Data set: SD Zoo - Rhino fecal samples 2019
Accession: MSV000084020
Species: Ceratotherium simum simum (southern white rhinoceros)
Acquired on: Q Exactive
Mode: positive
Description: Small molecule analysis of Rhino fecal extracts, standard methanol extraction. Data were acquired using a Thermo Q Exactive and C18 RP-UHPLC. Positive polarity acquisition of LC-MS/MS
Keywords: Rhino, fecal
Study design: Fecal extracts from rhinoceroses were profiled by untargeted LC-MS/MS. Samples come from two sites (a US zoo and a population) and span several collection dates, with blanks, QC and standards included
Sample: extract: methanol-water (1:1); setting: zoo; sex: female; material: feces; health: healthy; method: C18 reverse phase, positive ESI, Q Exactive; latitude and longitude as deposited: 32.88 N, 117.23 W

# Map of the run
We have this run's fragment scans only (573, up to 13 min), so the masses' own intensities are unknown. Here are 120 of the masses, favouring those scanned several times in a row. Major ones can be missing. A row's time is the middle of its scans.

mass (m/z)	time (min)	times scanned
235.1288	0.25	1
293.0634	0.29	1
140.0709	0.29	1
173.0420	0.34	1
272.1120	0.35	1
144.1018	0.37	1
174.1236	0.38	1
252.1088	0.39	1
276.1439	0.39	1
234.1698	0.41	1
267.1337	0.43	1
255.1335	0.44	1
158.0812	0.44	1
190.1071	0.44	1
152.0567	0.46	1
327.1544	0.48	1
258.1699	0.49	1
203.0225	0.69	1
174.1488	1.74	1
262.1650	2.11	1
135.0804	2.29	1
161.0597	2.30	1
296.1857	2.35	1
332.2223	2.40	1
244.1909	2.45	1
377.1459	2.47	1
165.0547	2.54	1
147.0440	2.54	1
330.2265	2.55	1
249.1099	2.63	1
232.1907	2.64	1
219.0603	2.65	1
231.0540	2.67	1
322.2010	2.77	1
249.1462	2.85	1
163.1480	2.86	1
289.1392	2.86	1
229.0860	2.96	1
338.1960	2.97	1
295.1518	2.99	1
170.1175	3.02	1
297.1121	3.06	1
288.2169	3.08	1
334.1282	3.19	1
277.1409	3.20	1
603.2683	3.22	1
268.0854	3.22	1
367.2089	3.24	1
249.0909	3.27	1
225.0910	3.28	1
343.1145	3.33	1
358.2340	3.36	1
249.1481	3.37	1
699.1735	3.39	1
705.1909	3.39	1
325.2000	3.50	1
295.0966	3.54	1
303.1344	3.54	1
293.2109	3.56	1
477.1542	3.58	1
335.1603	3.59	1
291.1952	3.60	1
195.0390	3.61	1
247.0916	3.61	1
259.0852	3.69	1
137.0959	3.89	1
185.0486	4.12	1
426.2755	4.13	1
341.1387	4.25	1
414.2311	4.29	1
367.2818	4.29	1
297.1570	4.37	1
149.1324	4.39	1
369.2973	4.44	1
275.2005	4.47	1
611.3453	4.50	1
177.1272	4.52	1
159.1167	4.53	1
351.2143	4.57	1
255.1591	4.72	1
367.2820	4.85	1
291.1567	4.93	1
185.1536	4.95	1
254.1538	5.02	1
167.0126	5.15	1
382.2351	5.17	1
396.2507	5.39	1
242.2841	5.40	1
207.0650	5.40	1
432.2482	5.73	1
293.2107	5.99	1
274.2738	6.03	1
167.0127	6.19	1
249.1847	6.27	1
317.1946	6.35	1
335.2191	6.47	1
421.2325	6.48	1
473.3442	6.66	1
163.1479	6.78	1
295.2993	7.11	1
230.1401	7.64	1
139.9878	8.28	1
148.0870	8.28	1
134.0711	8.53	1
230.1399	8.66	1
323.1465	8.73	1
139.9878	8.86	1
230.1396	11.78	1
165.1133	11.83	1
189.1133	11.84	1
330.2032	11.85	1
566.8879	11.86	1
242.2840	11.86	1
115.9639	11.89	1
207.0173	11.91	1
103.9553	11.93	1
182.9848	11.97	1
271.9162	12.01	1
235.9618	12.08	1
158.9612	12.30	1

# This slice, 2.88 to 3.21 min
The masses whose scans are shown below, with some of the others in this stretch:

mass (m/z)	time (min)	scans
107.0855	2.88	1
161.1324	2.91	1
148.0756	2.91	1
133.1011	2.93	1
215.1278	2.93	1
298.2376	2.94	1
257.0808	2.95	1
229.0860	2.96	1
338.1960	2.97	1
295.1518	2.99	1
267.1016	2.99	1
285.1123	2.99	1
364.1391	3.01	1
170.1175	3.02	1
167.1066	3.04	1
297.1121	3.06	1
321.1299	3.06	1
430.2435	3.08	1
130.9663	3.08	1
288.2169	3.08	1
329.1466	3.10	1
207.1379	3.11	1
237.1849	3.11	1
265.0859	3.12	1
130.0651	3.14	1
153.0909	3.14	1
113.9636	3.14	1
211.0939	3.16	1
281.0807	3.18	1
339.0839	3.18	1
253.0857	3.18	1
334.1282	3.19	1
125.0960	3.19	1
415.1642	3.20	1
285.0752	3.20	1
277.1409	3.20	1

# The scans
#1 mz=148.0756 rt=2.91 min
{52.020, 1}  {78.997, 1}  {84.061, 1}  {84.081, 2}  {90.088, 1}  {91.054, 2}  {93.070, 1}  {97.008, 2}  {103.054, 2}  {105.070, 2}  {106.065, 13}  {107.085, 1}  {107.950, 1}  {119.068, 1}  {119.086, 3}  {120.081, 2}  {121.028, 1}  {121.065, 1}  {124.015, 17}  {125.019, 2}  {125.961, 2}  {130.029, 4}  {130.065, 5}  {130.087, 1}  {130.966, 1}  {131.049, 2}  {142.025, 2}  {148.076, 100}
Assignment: Composition C9H10NO+; not identified further.

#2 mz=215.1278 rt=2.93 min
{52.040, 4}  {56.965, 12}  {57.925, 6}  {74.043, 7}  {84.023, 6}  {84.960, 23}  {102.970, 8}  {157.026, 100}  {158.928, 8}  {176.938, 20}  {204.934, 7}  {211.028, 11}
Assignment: Best ion formula, uncertain: C11H19O4+. This ion alone may not settle the call. Much of the strong signal is not assigned to this ion.

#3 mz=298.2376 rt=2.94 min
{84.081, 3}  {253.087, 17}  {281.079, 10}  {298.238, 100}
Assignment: Best ion formula, uncertain: C17H32NO3+. This scan alone may not settle the call.

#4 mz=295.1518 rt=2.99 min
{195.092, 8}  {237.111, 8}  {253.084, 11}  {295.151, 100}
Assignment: Best ion formula, uncertain: C14H24NaO5+. This scan alone may not settle the call.

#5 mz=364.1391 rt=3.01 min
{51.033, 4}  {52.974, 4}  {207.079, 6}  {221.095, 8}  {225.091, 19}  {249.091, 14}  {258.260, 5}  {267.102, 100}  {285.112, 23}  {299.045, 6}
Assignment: Composition C18H22NO7+; not identified further. This scan alone may not settle the call.
Peak formulas, by exact mass:
- 285.112 = C17H17O4+ (loss of CH5NO3)
- 267.102 = C17H15O3+
- 249.091 = C17H13O2+
- 225.091 = C15H13O2+ (loss of C3H9NO5)
- 221.095 = C16H13O+

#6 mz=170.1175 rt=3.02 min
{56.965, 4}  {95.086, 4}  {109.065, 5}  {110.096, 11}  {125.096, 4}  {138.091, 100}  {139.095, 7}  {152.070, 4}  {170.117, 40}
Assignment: Likely formula C9H15NO2 ([M+H]+, ion C9H16NO2+).
Peak formulas, by exact mass:
- 170.117 = precursor
- 138.091 = C8H12NO+ (loss of CH4O)
- 125.096 = C8H13O+ (loss of CH3NO)
- 110.096 = C7H12N+ (loss of C2H4O2)
- 109.065 = C7H9O+ (loss of C2H7NO)
- 95.086 = C7H11+ (loss of C2H5NO2)

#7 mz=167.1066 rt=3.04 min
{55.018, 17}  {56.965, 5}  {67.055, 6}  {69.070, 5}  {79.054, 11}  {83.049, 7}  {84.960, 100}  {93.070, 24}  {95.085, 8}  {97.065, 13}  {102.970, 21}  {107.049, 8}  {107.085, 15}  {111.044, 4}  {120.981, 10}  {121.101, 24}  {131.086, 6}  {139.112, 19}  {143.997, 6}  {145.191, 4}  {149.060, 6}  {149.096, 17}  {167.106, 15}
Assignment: Composition C10H15O2+; not identified further.
Peak formulas, by exact mass:
- 167.106 = precursor
- 149.096 = C10H13O+ (loss of H2O)
- 139.112 = C9H15O+ (loss of CO)
- 131.086 = C10H11+ (loss of 2 H2O)
- 121.101 = C9H13+ (loss of CH2O2)
- 107.085 = C8H11+ (loss of C2H4O2)
- 107.049 = C7H7O+ (loss of C3H8O)
- 97.065 = C6H9O+ (loss of C4H6O)
- 95.085 = C7H11+ (loss of C3H4O2)
- 93.070 = C7H9+ (loss of C3H6O2)
- 83.049 = C5H7O+ (loss of C5H8O)
- 79.054 = C6H7+ (loss of C4H8O2)
- 69.070 = C5H9+ (loss of C5H6O2)
- 67.055 = C5H7+ (loss of C5H8O2)
- 55.018 = C3H3O+ (loss of C7H12O)
Possible structures for C10H14O2 [M+H]+ (probability):
- Camphorquinone, CC12CCC(C(=O)C1=O)C2(C)C (0.38)
- something else (0.62)

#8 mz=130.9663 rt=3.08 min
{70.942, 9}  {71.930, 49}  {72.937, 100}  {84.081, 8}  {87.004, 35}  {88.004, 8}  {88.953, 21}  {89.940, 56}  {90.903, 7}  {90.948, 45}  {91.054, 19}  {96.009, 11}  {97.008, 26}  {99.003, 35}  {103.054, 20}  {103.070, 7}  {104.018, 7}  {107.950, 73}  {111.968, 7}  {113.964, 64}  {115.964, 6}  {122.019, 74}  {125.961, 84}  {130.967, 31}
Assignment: Reads as iron adduct ion (FeC2H5NO2+).

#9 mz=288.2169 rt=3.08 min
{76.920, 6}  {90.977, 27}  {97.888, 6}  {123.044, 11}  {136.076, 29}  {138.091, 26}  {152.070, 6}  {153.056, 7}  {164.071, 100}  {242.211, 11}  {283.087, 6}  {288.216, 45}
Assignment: Best ion formula, uncertain: C15H30NO4+. Much of the strong signal is not assigned to this ion.

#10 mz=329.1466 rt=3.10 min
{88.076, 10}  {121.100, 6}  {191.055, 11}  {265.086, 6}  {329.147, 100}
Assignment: Best ion formula, uncertain: C16H22N2NaO4+.
Peak formulas, by exact mass:
- 329.147 = precursor
- 191.055 = C8H10NNaO3+•
- 121.100 = C9H13+
- 88.076 = C4H10NO+

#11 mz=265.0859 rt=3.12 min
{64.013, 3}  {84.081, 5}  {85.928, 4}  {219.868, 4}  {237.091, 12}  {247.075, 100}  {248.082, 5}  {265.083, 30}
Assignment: Best ion formula, uncertain: C17H13O3+.
Peak formulas, by exact mass:
- 265.083 = precursor
- 247.075 = C17H11O2+ (loss of H2O)
- 237.091 = C16H13O2+ (loss of CO)

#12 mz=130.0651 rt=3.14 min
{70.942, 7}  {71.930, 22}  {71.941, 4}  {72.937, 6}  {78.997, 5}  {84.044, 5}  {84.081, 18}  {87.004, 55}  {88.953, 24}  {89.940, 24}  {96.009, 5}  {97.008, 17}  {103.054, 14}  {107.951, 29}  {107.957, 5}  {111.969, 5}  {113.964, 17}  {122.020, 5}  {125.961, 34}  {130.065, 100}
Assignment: Best ion formula, uncertain: C9H8N+. Much of the strong signal is not assigned to this ion.

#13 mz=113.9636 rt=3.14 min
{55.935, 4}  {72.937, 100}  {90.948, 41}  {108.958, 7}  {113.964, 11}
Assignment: Reads as iron adduct ion (FeC2H4NO+).

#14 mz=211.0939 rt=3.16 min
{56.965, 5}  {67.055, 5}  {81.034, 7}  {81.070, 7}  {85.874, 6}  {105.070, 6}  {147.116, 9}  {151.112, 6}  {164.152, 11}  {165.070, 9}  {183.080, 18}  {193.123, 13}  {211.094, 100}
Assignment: Best ion formula, uncertain: C9H16NaO4+. This scan alone may not settle the call.

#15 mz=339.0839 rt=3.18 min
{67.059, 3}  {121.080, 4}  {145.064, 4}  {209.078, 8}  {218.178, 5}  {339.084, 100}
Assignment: Best ion formula, uncertain: C17H16NaO6+. This scan alone may not settle the call.

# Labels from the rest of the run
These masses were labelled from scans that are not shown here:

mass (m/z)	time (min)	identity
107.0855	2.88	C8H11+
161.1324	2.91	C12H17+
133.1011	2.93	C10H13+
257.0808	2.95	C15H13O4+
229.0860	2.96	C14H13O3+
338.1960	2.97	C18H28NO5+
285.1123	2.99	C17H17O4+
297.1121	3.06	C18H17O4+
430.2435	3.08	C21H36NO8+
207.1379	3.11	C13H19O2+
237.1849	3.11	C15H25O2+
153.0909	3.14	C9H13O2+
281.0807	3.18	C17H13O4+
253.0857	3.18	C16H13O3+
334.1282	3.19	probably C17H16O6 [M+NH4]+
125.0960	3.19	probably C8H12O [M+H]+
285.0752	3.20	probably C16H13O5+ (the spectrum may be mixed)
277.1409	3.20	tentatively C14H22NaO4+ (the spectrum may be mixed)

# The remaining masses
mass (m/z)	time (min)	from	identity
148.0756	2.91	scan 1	probably C9H10NO+
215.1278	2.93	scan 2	tentatively C11H19O4+ (the spectrum may be mixed)
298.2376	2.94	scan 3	tentatively C17H32NO3+
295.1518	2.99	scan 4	tentatively C14H24NaO5+
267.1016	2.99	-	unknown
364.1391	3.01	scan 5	probably C18H22NO7+
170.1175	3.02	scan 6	probably C9H15NO2 [M+H]+
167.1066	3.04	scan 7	C10H15O2+
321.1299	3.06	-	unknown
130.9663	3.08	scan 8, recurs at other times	probably an iron adduct ion (perhaps background, or a peak's tail)
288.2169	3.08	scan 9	tentatively C15H30NO4+ (the spectrum may be mixed)
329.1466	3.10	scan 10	tentatively C16H22N2NaO4+
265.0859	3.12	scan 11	tentatively C17H13O3+
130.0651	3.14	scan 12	tentatively C9H8N+ (the spectrum may be mixed)
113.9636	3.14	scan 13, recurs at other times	probably an iron adduct ion (perhaps background, or a peak's tail)
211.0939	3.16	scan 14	tentatively C9H16NaO4+
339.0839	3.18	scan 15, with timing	probably [M+Na]+ of the molecule that gives 334.1282 (C17H16O6)
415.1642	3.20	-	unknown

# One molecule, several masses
- At 3.19 min, 2 masses probably come from one molecule, C17H16O6: 334.1282 [M+NH4]+ and 339.0839 [M+Na]+.